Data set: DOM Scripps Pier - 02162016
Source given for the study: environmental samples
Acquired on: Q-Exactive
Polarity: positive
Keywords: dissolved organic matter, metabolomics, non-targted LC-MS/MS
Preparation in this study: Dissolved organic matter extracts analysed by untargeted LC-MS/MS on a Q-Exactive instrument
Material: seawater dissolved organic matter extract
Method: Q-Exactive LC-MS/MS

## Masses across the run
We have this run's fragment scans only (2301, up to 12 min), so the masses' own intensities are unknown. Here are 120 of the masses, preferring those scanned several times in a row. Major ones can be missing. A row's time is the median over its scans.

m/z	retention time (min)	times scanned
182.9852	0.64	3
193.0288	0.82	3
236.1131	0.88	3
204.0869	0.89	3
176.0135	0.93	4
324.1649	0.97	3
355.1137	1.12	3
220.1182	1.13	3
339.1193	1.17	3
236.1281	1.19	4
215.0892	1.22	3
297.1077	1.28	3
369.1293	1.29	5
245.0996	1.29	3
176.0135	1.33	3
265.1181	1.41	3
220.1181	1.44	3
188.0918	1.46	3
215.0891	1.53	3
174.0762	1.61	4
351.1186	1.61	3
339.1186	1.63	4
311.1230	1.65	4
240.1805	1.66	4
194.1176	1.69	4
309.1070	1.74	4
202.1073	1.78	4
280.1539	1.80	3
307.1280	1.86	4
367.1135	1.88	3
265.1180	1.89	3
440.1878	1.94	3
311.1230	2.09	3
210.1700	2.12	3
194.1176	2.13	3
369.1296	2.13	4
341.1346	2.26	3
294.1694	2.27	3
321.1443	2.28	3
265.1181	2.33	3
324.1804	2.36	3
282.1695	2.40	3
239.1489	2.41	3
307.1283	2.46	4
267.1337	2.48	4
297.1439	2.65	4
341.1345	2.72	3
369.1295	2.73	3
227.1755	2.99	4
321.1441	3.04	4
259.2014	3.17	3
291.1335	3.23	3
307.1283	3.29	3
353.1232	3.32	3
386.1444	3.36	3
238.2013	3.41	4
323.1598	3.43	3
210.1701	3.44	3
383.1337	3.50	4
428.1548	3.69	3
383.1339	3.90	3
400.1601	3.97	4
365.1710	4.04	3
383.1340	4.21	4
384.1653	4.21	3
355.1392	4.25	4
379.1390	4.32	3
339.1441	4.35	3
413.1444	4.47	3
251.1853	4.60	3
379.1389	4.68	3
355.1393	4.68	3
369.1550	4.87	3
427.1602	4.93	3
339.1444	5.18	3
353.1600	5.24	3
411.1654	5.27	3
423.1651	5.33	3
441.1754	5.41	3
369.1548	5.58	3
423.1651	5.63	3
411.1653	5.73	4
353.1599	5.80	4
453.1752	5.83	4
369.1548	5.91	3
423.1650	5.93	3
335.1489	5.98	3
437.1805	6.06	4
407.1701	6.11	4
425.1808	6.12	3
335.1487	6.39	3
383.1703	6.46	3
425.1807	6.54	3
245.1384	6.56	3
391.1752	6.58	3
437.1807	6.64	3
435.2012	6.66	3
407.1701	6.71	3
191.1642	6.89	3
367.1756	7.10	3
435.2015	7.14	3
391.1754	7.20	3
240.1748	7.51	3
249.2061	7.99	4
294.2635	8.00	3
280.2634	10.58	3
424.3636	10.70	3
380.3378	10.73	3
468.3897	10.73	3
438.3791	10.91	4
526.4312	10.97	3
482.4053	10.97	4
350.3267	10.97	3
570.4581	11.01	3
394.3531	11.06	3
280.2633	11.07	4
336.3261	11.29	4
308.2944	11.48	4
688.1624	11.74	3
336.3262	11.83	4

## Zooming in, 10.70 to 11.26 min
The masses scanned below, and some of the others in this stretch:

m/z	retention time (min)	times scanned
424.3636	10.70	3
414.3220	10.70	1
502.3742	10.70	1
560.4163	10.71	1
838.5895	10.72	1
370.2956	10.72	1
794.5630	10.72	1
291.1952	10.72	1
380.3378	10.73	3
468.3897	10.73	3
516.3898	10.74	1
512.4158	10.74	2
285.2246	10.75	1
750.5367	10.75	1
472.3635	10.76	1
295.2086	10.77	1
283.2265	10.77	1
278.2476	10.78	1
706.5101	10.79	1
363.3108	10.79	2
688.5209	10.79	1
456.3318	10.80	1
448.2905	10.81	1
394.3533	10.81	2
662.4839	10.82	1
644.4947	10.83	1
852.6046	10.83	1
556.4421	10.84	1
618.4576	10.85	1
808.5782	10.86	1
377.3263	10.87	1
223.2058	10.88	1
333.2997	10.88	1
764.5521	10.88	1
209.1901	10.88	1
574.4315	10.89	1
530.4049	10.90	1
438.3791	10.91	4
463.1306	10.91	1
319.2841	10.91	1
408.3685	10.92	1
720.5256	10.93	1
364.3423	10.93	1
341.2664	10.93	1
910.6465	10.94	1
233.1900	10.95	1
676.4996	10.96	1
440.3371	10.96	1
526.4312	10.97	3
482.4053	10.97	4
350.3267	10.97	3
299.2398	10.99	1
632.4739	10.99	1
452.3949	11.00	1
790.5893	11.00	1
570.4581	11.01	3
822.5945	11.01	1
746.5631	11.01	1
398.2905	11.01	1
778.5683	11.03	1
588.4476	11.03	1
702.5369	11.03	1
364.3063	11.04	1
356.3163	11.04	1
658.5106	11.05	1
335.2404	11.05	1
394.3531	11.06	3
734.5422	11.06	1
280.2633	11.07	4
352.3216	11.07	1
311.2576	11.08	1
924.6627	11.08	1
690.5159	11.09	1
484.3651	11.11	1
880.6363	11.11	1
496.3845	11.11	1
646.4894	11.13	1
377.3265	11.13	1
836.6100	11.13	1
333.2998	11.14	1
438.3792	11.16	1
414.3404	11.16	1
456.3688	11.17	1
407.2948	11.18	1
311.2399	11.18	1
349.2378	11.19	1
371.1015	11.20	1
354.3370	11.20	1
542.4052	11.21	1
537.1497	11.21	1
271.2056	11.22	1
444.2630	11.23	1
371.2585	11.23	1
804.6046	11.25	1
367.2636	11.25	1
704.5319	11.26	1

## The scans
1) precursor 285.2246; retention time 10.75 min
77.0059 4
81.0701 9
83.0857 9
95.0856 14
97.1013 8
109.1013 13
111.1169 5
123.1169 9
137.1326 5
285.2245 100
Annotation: Likely formula C17H32OS ([M+H]+, ion C17H33OS+). Confidence 0.90.
Peak formulas, by exact mass: 77.0059: C2H5OS+; 81.0701: C6H9+; 83.0857: C6H11+; 95.0856: C7H11+ (C10H22OS lost); 97.1013: C7H13+ (C10H20OS lost); 109.1013: C8H13+ (C9H20OS lost); 111.1169: C8H15+ (C9H18OS lost); 123.1169: C9H15+ (C8H18OS lost); 137.1326: C10H17+ (C7H16OS lost); 285.2245: precursor

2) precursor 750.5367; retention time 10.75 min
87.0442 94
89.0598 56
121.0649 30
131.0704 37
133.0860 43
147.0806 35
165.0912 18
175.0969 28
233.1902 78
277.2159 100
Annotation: Likely formula C39H72O12 ([M+NH4]+, ion C39H76NO12+). Confidence 0.97.
Peak formulas, by exact mass: 87.0442: C4H7O2+; 89.0598: C4H9O2+; 121.0649: C8H9O+; 131.0704: C6H11O3+; 133.0860: C6H13O3+; 147.0806: C10H11O+; 165.0912: C10H13O2+; 175.0969: C8H15O4+; 233.1902: C16H25O+; 277.2159: C18H29O2+

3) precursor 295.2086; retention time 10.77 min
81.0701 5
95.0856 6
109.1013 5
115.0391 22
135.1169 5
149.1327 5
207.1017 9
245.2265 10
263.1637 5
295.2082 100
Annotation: Fragments with one fitting formula: 149.1327 C11H17+, 135.1169 C10H15+, 109.1013 C8H13+, 95.0856 C7H11+, 81.0701 C6H9+.

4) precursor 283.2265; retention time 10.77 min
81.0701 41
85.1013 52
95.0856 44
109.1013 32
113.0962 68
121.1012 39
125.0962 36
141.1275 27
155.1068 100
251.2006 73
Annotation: Ion formula C17H31O3+; adduct and structure open. Confidence 1.00.
Peak formulas, by exact mass: 81.0701: C6H9+; 85.1013: C6H13+ (C11H18O3 lost); 95.0856: C7H11+ (C10H20O3 lost); 109.1013: C8H13+ (C9H18O3 lost); 113.0962: C7H13O+ (C10H18O2 lost); 121.1012: C9H13+ (C8H18O3 lost); 125.0962: C8H13O+ (C9H18O2 lost); 141.1275: C9H17O+ (C8H14O2 lost); 155.1068: C9H15O2+ (C8H16O lost); 251.2006: C16H27O2+ (CH4O lost)

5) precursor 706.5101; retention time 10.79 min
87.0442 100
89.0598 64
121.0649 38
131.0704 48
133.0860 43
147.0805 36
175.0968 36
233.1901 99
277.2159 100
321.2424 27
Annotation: Likely formula C37H68O11 ([M+NH4]+, ion C37H72NO11+). Confidence 0.93.
Peak formulas, by exact mass: 87.0442: C4H7O2+; 121.0649: C8H9O+; 131.0704: C6H11O3+; 147.0805: C10H11O+; 175.0968: C8H15O4+; 233.1901: C16H25O+; 277.2159: C18H29O2+; 321.2424: C20H33O3+

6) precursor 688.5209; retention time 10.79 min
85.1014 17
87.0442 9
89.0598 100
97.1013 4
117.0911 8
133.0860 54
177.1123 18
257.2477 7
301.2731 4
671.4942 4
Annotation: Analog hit: Polidocanol | CCCCCCCCCCCCOCCOCCOCCOCCOCCOCCOCCOCCOCCO | [M+NH4]+ | delta +88.0524 | +C4H8O2. 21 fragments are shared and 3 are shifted. Ion C34H74NO12+, neutral C34H70O12. The link is tentative.
Peak formulas, by exact mass: 85.1014: C6H13+; 87.0442: C4H7O2+; 89.0598: C4H9O2+; 97.1013: C7H13+; 117.0911: C6H13O2+; 133.0860: C6H13O3+; 177.1123: C8H17O4+; 257.2477: C16H33O2+; 301.2731: C18H37O3+; 671.4942: C34H71O12+ (NH3 lost)

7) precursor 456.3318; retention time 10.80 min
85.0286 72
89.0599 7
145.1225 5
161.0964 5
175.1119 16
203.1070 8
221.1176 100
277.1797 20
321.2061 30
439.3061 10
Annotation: Best ion formula, uncertain: C25H46NO6+. Confidence 0.88.
Peak formulas, by exact mass: 85.0286: C4H5O2+; 145.1225: C8H17O2+; 161.0964: C11H13O+; 175.1119: C12H15O+; 203.1070: C13H15O2+; 221.1176: C13H17O3+; 439.3061: C25H43O6+ (NH3 lost)

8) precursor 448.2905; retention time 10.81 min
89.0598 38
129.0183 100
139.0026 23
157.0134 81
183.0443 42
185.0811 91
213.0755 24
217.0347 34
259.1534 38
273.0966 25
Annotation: Best ion formula, uncertain: C22H42NO8+. Confidence 0.57.
Peak formulas, by exact mass: 89.0598: C4H9O2+; 129.0183: C5H5O4+; 157.0134: C6H5O5+; 183.0443: C12H7O2+; 185.0811: C9H13O4+; 213.0755: C10H13O5+; 217.0347: C8H9O7+; 259.1534: C13H23O5+ (C9H19NO3 lost)

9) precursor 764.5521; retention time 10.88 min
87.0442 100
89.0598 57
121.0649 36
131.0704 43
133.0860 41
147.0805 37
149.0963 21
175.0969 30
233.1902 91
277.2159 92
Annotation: Likely formula C40H74O12 ([M+NH4]+, ion C40H78NO12+). Confidence 0.95.
Peak formulas, by exact mass: 87.0442: C4H7O2+; 89.0598: C4H9O2+; 121.0649: C8H9O+; 131.0704: C6H11O3+; 133.0860: C6H13O3+; 147.0805: C10H11O+; 149.0963: C10H13O+; 175.0969: C8H15O4+; 233.1902: C16H25O+; 277.2159: C18H29O2+

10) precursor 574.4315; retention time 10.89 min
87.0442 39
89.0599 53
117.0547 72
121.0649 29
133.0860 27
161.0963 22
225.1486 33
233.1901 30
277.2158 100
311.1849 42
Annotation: Likely formula C31H56O8 ([M+NH4]+, ion C31H60NO8+). Confidence 0.95.
Peak formulas, by exact mass: 87.0442: C4H7O2+; 117.0547: C5H9O3+; 121.0649: C8H9O+; 161.0963: C11H13O+; 225.1486: C13H21O3+; 233.1901: C16H25O+; 277.2158: C18H29O2+; 311.1849: C17H27O5+

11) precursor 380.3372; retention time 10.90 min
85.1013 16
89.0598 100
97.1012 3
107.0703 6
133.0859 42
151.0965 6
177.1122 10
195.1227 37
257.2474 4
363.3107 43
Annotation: Likely 3,6,9,12-Tetraoxatetracosan-1-ol, CCCCCCCCCCCCOCCOCCOCCOCCO or a close isomer (C20H42O5, [M+NH4]+). Confidence 0.83. Likely class: Organooxygen compounds.
Peak formulas, by exact mass: 85.1013: C6H13+; 107.0703: C4H11O3+; 151.0965: C6H15O4+; 195.1227: C8H19O5+ (C12H27N lost); 363.3107: C20H43O5+ (NH3 lost)

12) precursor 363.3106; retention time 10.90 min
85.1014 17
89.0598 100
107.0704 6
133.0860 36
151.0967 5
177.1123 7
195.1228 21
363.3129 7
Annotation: Comes out with scan 11, and together they fit one molecule, C20H42O5, as [M+NH4]+ there and [M+H]+ here. The ion is then C20H43O5+.
Peak formulas, by exact mass: 85.1014: C6H13+; 107.0704: C4H11O3+; 151.0967: C6H15O4+; 195.1228: C8H19O5+ (C12H24 lost); 363.3129: precursor

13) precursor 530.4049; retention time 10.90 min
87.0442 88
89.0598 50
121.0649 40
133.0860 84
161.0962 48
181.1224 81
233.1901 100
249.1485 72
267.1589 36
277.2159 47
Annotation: Ion formula C29H56NO7+; adduct and structure open. Confidence 0.99.
Peak formulas, by exact mass: 87.0442: C4H7O2+; 121.0649: C8H9O+; 161.0962: C11H13O+; 181.1224: C11H17O2+; 233.1901: C16H25O+; 249.1485: C15H21O3+; 267.1589: C15H23O4+; 277.2159: C18H29O2+

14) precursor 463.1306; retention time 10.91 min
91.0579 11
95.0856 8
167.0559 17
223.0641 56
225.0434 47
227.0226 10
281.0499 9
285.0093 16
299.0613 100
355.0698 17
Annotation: Reads as siloxane background ion. Confidence 0.97.

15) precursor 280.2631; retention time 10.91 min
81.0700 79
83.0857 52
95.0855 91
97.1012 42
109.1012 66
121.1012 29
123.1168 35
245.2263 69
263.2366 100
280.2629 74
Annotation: Ion formula C18H34NO+; adduct and structure open. Confidence 0.99. Likely class: Fatty Acyls.
Peak formulas, by exact mass: 81.0700: C6H9+ (C12H25NO lost); 83.0857: C6H11+ (C12H23NO lost); 95.0855: C7H11+ (C11H23NO lost); 97.1012: C7H13+ (C11H21NO lost); 109.1012: C8H13+ (C10H21NO lost); 121.1012: C9H13+ (C9H21NO lost); 123.1168: C9H15+ (C9H19NO lost); 245.2263: C18H29+ (H2O + NH3 lost); 263.2366: C18H31O+ (NH3 lost); 280.2629: precursor

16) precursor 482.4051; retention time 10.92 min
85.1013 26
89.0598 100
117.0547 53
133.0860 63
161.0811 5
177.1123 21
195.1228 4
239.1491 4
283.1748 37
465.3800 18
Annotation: Likely formula C25H52O7 ([M+NH4]+, ion C25H56NO7+). Confidence 0.97. Likely class: Organooxygen compounds.
Peak formulas, by exact mass: 85.1013: C6H13+; 117.0547: C5H9O3+; 161.0811: C7H13O4+; 283.1748: C12H27O7+ (C13H29N lost); 465.3800: C25H53O7+ (NH3 lost)

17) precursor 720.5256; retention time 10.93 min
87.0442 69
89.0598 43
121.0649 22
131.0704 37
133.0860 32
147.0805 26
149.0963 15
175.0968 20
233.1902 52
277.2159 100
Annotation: Likely formula C38H70O11 ([M+NH4]+, ion C38H74NO11+). Confidence 0.93.
Peak formulas, by exact mass: 87.0442: C4H7O2+; 121.0649: C8H9O+; 131.0704: C6H11O3+; 147.0805: C10H11O+; 149.0963: C10H13O+; 175.0968: C8H15O4+; 233.1902: C16H25O+; 277.2159: C18H29O2+

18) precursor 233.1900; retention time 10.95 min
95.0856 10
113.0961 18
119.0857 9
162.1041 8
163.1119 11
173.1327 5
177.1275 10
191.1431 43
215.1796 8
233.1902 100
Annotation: Ion formula C16H25O+; adduct and structure open. Confidence 1.00.
Peak formulas, by exact mass: 95.0856: C7H11+ (C9H14O lost); 113.0961: C7H13O+ (C9H12 lost); 119.0857: C9H11+ (C7H14O lost); 162.1041: C11H14O+•; 163.1119: C11H15O+ (C5H10 lost); 173.1327: C13H17+ (C3H8O lost); 177.1275: C12H17O+ (C4H8 lost); 191.1431: C13H19O+ (C3H6 lost); 215.1796: C16H23+ (H2O lost); 233.1902: precursor

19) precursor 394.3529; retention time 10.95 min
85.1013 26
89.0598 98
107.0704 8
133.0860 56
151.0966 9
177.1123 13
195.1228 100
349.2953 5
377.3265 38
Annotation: Likely formula C21H44O5 ([M+NH4]+, ion C21H48NO5+). Confidence 0.95. Likely class: Organooxygen compounds.
Candidates for C21H44O5 [M+NH4]+, with the chance of each: 2-[2-[2-(2-tridecoxyethoxy)ethoxy]ethoxy]ethanol, CCCCCCCCCCCCCOCCOCCOCCOCCO, p=0.13; 2-[2-[2-(2-tridecan-7-yloxyethoxy)ethoxy]ethoxy]ethanol, CCCCCCC(CCCCCC)OCCOCCOCCOCCO, p=0.06; CCCCCCCCCCCC(C)OCCOCCOCCOCCO (in silico), p=0.04; none of these, p=0.77
Peak formulas, by exact mass: 85.1013: C6H13+; 107.0704: C4H11O3+; 151.0966: C6H15O4+; 195.1228: C8H19O5+ (C13H29N lost); 349.2953: C19H41O5+ (C2H7N lost); 377.3265: C21H45O5+ (NH3 lost)

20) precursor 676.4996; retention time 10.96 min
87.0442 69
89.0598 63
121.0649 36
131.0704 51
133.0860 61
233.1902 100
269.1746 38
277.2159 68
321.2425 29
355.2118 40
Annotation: Likely formula C36H66O10 ([M+NH4]+, ion C36H70NO10+). Confidence 0.94.
Candidates for C36H66O10 [M+NH4]+, with the chance of each: CCCCCCCCCCCCc1ccc(OCCOCCOCCOCCOCCOCCOCCOCCOCCO)cc1, p=0.07; CCCCOCCOCCOCCOCCOCCOCCOCCOCCOCCOc1ccc(C(C)(C)CC(C)(C)C)cc1 (in silico), p=0.05; CCCCCCCCc1ccc(OCCOCCOCCOCCOCCOCCOCCOCCOCCOCCCC)cc1, p=0.04; none of these, p=0.84
Peak formulas, by exact mass: 87.0442: C4H7O2+; 121.0649: C8H9O+; 131.0704: C6H11O3+; 233.1902: C16H25O+; 269.1746: C15H25O4+; 277.2159: C18H29O2+; 321.2425: C20H33O3+; 355.2118: C19H31O6+

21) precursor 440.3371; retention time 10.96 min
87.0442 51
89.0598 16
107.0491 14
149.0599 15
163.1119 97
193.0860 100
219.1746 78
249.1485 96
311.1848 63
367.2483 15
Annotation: Likely formula C25H42O5 ([M+NH4]+, ion C25H46NO5+). Confidence 0.99. Likely class: Benzene and substituted derivatives.
Peak formulas, by exact mass: 87.0442: C4H7O2+; 107.0491: C7H7O+; 149.0599: C9H9O2+; 163.1119: C11H15O+; 193.0860: C11H13O3+; 219.1746: C15H23O+; 311.1848: C17H27O5+ (C8H19N lost); 367.2483: C21H35O5+ (C4H11N lost)

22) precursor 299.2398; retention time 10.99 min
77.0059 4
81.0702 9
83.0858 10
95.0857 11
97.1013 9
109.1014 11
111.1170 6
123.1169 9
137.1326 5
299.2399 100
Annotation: Likely formula C18H34OS ([M+H]+, ion C18H35OS+). Confidence 0.91.
Peak formulas, by exact mass: 77.0059: C2H5OS+; 81.0702: C6H9+; 83.0858: C6H11+; 95.0857: C7H11+; 97.1013: C7H13+; 109.1014: C8H13+ (C10H22OS lost); 111.1170: C8H15+ (C10H20OS lost); 123.1169: C9H15+ (C9H20OS lost); 137.1326: C10H17+ (C8H18OS lost); 299.2399: precursor

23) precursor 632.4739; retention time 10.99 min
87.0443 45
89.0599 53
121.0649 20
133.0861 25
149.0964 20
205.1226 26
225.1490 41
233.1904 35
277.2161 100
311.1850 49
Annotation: Likely formula C34H62O9 ([M+NH4]+, ion C34H66NO9+). Confidence 0.98.
Peak formulas, by exact mass: 87.0443: C4H7O2+; 121.0649: C8H9O+; 149.0964: C10H13O+; 205.1226: C13H17O2+; 225.1490: C13H21O3+; 233.1904: C16H25O+; 277.2161: C18H29O2+; 311.1850: C17H27O5+

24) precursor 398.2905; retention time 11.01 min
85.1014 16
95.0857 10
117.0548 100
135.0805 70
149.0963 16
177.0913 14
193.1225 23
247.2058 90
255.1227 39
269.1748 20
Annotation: Likely formula C22H36O5 ([M+NH4]+, ion C22H40NO5+). Confidence 0.98. Likely class: Benzene and substituted derivatives.
Peak formulas, by exact mass: 85.1014: C6H13+; 95.0857: C7H11+; 117.0548: C5H9O3+; 135.0805: C9H11O+; 149.0963: C10H13O+; 177.0913: C11H13O2+; 193.1225: C12H17O2+; 247.2058: C17H27O+ (C5H13NO4 lost); 255.1227: C13H19O5+ (C9H21N lost); 269.1748: C15H25O4+ (C7H15NO lost)

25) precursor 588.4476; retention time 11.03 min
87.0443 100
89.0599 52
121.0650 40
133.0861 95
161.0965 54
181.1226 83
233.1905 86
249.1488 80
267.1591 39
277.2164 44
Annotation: Likely formula C32H58O8 ([M+NH4]+, ion C32H62NO8+). Confidence 0.97.
Candidates for C32H58O8 [M+NH4]+, with the chance of each: CCCCOCCOCCOCCOCCOCCOCCOCCOc1ccc(C(C)(C)CC(C)(C)C)cc1 (in silico), p=0.06; CCCCCCCCc1ccc(OCCOCCOCCOCCOCCOCCOCCOCCCC)cc1, p=0.04; CCCCCCCCCCCCc1ccc(OCCOCCOCCOCCOCCOCCOCCO)cc1, p=0.04; none of these, p=0.86
Peak formulas, by exact mass: 87.0443: C4H7O2+; 121.0650: C8H9O+; 161.0965: C11H13O+; 181.1226: C11H17O2+; 233.1905: C16H25O+; 249.1488: C15H21O3+; 267.1591: C15H23O4+; 277.2164: C18H29O2+

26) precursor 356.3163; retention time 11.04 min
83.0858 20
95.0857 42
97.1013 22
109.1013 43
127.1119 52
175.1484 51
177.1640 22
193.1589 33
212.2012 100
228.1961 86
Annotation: Ion formula C21H42NO3+; adduct and structure open. Confidence 0.94.
Peak formulas, by exact mass: 83.0858: C6H11+; 95.0857: C7H11+; 97.1013: C7H13+; 109.1013: C8H13+; 127.1119: C8H15O+; 175.1484: C13H19+; 177.1640: C13H21+; 193.1589: C13H21O+; 212.2012: C13H26NO+ (C8H16O2 lost); 228.1961: C13H26NO2+ (C8H16O lost)

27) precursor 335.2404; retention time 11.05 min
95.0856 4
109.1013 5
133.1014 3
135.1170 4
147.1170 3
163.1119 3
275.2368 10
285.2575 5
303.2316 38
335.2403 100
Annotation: Fragments with one fitting formula: 163.1119 C11H15O+, 147.1170 C11H15+, 135.1170 C10H15+, 133.1014 C10H13+, 109.1013 C8H13+, 95.0856 C7H11+.

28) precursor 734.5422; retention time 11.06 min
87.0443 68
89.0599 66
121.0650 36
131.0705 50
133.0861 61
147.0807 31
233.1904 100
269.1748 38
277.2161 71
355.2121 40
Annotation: Likely formula C39H72O11 ([M+NH4]+, ion C39H76NO11+). Confidence 0.93.
Peak formulas, by exact mass: 87.0443: C4H7O2+; 121.0650: C8H9O+; 131.0705: C6H11O3+; 147.0807: C10H11O+; 233.1904: C16H25O+; 269.1748: C15H25O4+; 277.2161: C18H29O2+; 355.2121: C19H31O6+

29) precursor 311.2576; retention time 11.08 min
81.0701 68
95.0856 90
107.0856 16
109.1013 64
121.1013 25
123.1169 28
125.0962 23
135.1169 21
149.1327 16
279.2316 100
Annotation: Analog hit: FA 18:2;O | [M+H]+ | delta +14.0157 | +CH2. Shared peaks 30, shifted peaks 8. That gives C19H34O3 ([M+H]+). Most simply one more CH2 (methylated form or homolog), position undetermined. The formula is firmer than the structure.
Peak formulas, by exact mass: 81.0701: C6H9+; 95.0856: C7H11+; 107.0856: C8H11+; 109.1013: C8H13+; 121.1013: C9H13+ (C10H22O3 lost); 123.1169: C9H15+ (C10H20O3 lost); 125.0962: C8H13O+ (C11H22O2 lost); 135.1169: C10H15+ (C9H20O3 lost); 149.1327: C11H17+ (C8H18O3 lost); 279.2316: C18H31O2+ (CH4O lost)

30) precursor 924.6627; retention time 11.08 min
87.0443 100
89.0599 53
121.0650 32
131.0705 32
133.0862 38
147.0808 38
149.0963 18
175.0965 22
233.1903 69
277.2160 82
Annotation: Best ion formula, uncertain: C48H94NO15+. Confidence 0.51.
Peak formulas, by exact mass: 87.0443: C4H7O2+; 89.0599: C4H9O2+; 121.0650: C8H9O+; 131.0705: C6H11O3+; 133.0862: C6H13O3+; 147.0808: C10H11O+; 149.0963: C10H13O+; 175.0965: C8H15O4+; 233.1903: C16H25O+; 277.2160: C18H29O2+

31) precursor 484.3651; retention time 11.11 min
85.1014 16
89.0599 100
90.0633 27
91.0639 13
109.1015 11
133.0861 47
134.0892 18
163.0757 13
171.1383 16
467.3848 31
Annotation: Fragments with one fitting formula: 171.1383 C10H19O2+, 133.0861 C6H13O3+, 109.1015 C8H13+, 89.0599 C4H9O2+, 85.1014 C6H13+.

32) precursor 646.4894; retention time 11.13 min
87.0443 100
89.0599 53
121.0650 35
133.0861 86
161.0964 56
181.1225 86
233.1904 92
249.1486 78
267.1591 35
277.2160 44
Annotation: Likely formula C35H64O9 ([M+NH4]+, ion C35H68NO9+). Confidence 0.92.
Peak formulas, by exact mass: 87.0443: C4H7O2+; 121.0650: C8H9O+; 161.0964: C11H13O+; 181.1225: C11H17O2+; 233.1904: C16H25O+; 249.1486: C15H21O3+; 267.1591: C15H23O4+; 277.2160: C18H29O2+

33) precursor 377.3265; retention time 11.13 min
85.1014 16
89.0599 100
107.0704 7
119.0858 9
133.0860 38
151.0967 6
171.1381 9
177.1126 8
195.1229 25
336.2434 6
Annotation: Appears at about the same time as scan 19, and together they fit one molecule, C21H44O5, as [M+NH4]+ there and [M+H]+ here. [M+H]+ of C21H44O5; a weak lead is 2-[2-[2-(2-tridecoxyethoxy)ethoxy]ethoxy]ethanol, CCCCCCCCCCCCCOCCOCCOCCOCCO or something close to it. Confidence 0.61. Likely class: Organooxygen compounds.
Peak formulas, by exact mass: 85.1014: C6H13+; 107.0704: C4H11O3+; 119.0858: C9H11+; 151.0967: C6H15O4+; 171.1381: C10H19O2+; 195.1229: C8H19O5+ (C13H26 lost)

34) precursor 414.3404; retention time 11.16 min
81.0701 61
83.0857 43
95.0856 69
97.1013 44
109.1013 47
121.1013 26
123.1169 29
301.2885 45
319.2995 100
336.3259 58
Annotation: Best ion formula, uncertain: C24H48NO2S+. Confidence 0.56.
Peak formulas, by exact mass: 81.0701: C6H9+; 83.0857: C6H11+; 95.0856: C7H11+; 97.1013: C7H13+; 109.1013: C8H13+; 121.1013: C9H13+; 123.1169: C9H15+; 301.2885: C22H37+; 319.2995: C22H39O+; 336.3259: C22H42NO+ (C2H6OS lost)

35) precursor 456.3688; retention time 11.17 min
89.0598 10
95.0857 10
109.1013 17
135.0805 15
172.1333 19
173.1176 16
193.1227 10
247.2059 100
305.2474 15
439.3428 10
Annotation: Best ion formula, uncertain: C26H50NO5+. Confidence 0.70.
Peak formulas, by exact mass: 95.0857: C7H11+; 109.1013: C8H13+; 135.0805: C9H11O+; 172.1333: C9H18NO2+; 173.1176: C9H17O3+; 193.1227: C12H17O2+; 247.2059: C17H27O+; 439.3428: C26H47O5+ (NH3 lost)

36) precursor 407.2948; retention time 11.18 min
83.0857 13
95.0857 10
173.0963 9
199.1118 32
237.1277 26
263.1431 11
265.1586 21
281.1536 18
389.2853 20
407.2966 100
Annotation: Ion formula C28H39O2+; adduct and structure open. Confidence 0.97.
Peak formulas, by exact mass: 83.0857: C6H11+; 95.0857: C7H11+; 173.0963: C12H13O+; 199.1118: C14H15O+; 237.1277: C17H17O+ (C11H22O lost); 263.1431: C19H19O+ (C9H20O lost); 265.1586: C19H21O+ (C9H18O lost); 281.1536: C19H21O2+ (C9H18 lost); 389.2853: C28H37O+ (H2O lost); 407.2966: precursor

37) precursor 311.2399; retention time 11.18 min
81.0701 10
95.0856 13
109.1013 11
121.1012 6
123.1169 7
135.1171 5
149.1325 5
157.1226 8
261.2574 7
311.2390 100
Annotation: Fragments with one fitting formula: 149.1325 C11H17+, 135.1171 C10H15+, 123.1169 C9H15+, 121.1012 C9H13+, 109.1013 C8H13+, 95.0856 C7H11+, 81.0701 C6H9+. Tentative formulas, best first: C19H35OS+, score 0.11.

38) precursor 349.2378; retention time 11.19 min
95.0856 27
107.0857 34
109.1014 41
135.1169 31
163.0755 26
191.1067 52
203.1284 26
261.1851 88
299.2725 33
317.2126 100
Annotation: Ion formula C21H33O4+; adduct and structure open. Confidence 1.00.
Peak formulas, by exact mass: 95.0856: C7H11+; 107.0857: C8H11+; 109.1014: C8H13+; 135.1169: C10H15+; 163.0755: C10H11O2+ (C11H22O2 lost); 191.1067: C12H15O2+ (C9H18O2 lost); 203.1284: C10H19O4+ (C11H14 lost); 261.1851: C17H25O2+ (C4H8O2 lost); 317.2126: C20H29O3+ (CH4O lost)

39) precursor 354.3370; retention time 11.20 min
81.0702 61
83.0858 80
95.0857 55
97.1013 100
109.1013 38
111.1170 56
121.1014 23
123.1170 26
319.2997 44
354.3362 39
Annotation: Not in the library, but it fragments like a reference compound (NCCCCCCCCCCCCCCCC(=O)C1CCCCC1) offset by +15.9949 = +O. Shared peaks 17, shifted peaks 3. So [M+H]+ of C22H43NO2. The scaffold is a hypothesis.
Peak formulas, by exact mass: 81.0702: C6H9+; 83.0858: C6H11+; 95.0857: C7H11+; 97.1013: C7H13+; 109.1013: C8H13+; 111.1170: C8H15+; 121.1014: C9H13+; 123.1170: C9H15+; 319.2997: C22H39O+ (H2O + NH3 lost); 354.3362: precursor

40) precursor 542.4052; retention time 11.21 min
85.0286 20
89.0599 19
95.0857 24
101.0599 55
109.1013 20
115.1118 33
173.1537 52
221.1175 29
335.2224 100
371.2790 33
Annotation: Best ion formula, uncertain: C30H56NO7+. Confidence 0.54.
Peak formulas, by exact mass: 85.0286: C4H5O2+; 95.0857: C7H11+; 101.0599: C5H9O2+; 109.1013: C8H13+; 115.1118: C7H15O+; 173.1537: C10H21O2+; 221.1175: C13H17O3+; 371.2790: C21H39O5+ (C9H17NO2 lost)

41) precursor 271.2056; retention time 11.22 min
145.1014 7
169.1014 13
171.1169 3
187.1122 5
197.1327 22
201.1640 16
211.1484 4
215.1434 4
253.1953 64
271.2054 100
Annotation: Ion formula C19H27O+; adduct and structure open. Confidence 1.00.
Peak formulas, by exact mass: 145.1014: C11H13+ (C8H14O lost); 169.1014: C13H13+ (C6H14O lost); 171.1169: C13H15+ (C6H12O lost); 187.1122: C13H15O+ (C6H12 lost); 197.1327: C15H17+ (C4H10O lost); 201.1640: C15H21+ (C4H6O lost); 211.1484: C16H19+ (C3H8O lost); 215.1434: C15H19O+ (C4H8 lost); 253.1953: C19H25+ (H2O lost); 271.2054: precursor

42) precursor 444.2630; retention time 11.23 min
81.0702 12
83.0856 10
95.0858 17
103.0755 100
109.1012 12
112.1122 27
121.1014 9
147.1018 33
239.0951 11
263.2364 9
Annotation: Fragments with one fitting formula: 147.1018 C7H15O3+, 121.1014 C9H13+, 112.1122 C7H14N+, 109.1012 C8H13+, 103.0755 C5H11O2+, 95.0858 C7H11+, 83.0856 C6H11+, 81.0702 C6H9+.

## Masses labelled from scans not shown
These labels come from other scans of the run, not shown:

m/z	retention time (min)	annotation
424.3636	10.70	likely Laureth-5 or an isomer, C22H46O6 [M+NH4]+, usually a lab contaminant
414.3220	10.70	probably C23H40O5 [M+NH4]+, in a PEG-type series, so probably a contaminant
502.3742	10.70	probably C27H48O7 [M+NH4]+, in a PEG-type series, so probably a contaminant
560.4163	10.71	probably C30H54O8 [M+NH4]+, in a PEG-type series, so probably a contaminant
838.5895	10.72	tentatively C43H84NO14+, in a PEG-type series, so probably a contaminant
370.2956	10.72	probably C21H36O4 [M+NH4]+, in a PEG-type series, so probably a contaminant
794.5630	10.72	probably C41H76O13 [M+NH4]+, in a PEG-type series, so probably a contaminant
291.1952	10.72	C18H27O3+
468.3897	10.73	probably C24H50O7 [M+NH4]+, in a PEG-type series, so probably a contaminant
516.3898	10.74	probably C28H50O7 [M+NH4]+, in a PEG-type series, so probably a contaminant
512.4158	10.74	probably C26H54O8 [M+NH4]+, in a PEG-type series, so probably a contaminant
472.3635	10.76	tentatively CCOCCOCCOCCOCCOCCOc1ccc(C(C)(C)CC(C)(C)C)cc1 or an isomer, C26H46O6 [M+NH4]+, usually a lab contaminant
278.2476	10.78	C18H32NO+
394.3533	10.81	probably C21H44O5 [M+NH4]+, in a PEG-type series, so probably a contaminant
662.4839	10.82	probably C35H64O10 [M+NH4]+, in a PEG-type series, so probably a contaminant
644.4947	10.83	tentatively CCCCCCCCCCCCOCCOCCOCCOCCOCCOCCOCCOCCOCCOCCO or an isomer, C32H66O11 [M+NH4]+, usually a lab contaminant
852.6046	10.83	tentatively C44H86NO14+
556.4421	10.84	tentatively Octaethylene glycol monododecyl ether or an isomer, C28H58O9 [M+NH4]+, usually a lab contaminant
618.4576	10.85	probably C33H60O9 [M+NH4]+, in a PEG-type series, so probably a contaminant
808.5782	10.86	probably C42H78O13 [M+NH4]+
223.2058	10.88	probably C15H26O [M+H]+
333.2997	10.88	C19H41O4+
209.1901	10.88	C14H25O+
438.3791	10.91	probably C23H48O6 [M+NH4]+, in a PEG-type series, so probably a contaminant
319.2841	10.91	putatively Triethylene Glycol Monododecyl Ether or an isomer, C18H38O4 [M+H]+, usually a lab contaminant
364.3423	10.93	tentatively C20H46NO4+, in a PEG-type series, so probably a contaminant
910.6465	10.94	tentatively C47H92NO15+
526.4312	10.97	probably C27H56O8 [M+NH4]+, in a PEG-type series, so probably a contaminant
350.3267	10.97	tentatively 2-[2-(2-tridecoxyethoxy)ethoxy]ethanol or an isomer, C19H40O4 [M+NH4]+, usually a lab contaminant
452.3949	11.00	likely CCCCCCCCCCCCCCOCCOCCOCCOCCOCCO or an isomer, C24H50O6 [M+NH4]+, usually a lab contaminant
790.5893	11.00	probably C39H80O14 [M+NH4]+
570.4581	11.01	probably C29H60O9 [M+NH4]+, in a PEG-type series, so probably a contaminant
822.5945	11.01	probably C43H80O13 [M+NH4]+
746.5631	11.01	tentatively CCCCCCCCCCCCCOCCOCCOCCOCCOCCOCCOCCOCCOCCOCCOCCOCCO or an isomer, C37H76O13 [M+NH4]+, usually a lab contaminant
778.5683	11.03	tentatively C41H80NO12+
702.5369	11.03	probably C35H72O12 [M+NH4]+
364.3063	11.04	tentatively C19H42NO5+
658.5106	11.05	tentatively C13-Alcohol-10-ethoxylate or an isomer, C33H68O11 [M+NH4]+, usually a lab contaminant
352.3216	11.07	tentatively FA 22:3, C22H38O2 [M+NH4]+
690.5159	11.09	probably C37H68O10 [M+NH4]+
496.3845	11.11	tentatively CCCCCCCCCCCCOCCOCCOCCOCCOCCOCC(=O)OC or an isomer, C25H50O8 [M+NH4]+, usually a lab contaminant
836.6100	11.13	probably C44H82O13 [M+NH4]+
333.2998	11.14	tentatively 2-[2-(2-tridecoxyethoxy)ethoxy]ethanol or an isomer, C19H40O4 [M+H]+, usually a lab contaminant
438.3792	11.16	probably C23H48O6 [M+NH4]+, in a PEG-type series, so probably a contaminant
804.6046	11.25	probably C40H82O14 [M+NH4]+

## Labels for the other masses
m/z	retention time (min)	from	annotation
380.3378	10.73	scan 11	likely 3,6,9,12-Tetraoxatetracosan-1-ol or an isomer, C20H42O5 [M+NH4]+, usually a lab contaminant
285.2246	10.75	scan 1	probably C17H32OS [M+H]+
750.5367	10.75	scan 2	probably C39H72O12 [M+NH4]+, in a PEG-type series, so probably a contaminant
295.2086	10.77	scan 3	unknown
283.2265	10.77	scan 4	C17H31O3+
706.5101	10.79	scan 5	probably C37H68O11 [M+NH4]+, in a PEG-type series, so probably a contaminant
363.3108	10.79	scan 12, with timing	probably [M+H]+ of the molecule that gives 380.3378 (likely 3,6,9,12-Tetraoxatetracosan-1-ol or an isomer), usually a lab contaminant
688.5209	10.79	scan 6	probably C34H70O12 [M+NH4]+, in a PEG-type series, so probably a contaminant
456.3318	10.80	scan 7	tentatively C25H46NO6+
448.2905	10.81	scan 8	tentatively C22H42NO8+
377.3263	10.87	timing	probably [M+H]+ of the molecule that gives 394.3533 (C21H44O5), in a PEG-type series, so probably a contaminant
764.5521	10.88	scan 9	probably C40H74O12 [M+NH4]+
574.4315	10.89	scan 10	probably C31H56O8 [M+NH4]+, in a PEG-type series, so probably a contaminant
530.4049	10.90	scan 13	C29H56NO7+, in a PEG-type series, so probably a contaminant
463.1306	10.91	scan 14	probably a siloxane background ion
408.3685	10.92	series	likely an ethoxylated polymer, one of a series with steps of C2H4O
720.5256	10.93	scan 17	probably C38H70O11 [M+NH4]+
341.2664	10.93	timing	probably [M+Na]+ of the molecule that gives 319.2841 (putatively Triethylene Glycol Monododecyl Ether or an isomer), usually a lab contaminant
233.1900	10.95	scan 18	C16H25O+
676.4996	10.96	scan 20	probably C36H66O10 [M+NH4]+
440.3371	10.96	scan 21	probably C25H42O5 [M+NH4]+
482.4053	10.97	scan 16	probably C25H52O7 [M+NH4]+, in a PEG-type series, so probably a contaminant
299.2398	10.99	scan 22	probably C18H34OS [M+H]+
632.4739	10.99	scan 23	probably C34H62O9 [M+NH4]+
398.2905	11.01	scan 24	probably C22H36O5 [M+NH4]+
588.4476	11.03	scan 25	probably C32H58O8 [M+NH4]+
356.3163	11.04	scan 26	C21H42NO3+
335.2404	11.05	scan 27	unknown
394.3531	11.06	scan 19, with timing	probably [M+NH4]+ of the molecule that gives 377.3265 (C21H44O5), usually a lab contaminant
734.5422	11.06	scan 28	probably C39H72O11 [M+NH4]+
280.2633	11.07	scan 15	C18H34NO+
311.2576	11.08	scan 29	probably C19H34O3 [M+H]+
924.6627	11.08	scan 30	tentatively C48H94NO15+
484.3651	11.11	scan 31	unknown
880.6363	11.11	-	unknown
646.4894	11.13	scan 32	probably C35H64O9 [M+NH4]+
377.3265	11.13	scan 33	tentatively 2-[2-[2-(2-tridecoxyethoxy)ethoxy]ethoxy]ethanol or an isomer, C21H44O5 [M+H]+, usually a lab contaminant
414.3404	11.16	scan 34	tentatively C24H48NO2S+
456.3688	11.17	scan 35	tentatively C26H50NO5+
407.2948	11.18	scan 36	C28H39O2+
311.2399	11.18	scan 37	unknown
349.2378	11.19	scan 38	C21H33O4+
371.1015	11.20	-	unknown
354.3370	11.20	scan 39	probably C22H43NO2 [M+H]+
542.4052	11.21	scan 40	tentatively C30H56NO7+
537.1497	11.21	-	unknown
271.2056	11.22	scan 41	C19H27O+
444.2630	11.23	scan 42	unknown
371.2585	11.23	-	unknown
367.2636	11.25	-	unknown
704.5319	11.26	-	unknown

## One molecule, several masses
- At 10.73 min, 2 masses probably come from one molecule, likely 3,6,9,12-Tetraoxatetracosan-1-ol or an isomer (C20H42O5), usually a lab contaminant: 380.3378 [M+NH4]+ and 363.3108 [M+H]+.
- At 10.81 min, 2 masses probably come from one molecule, C21H44O5, in a PEG-type series, so probably a contaminant: 394.3533 [M+NH4]+ and 377.3263 [M+H]+.
- At 10.91 min, 2 masses probably come from one molecule, putatively Triethylene Glycol Monododecyl Ether or an isomer (C18H38O4), usually a lab contaminant: 319.2841 [M+H]+ and 341.2664 [M+Na]+.
- At 11.13 min, 2 masses probably come from one molecule, tentatively 2-[2-[2-(2-tridecoxyethoxy)ethoxy]ethoxy]ethanol or an isomer (C21H44O5), usually a lab contaminant: 377.3265 [M+H]+ and 394.3531 [M+NH4]+.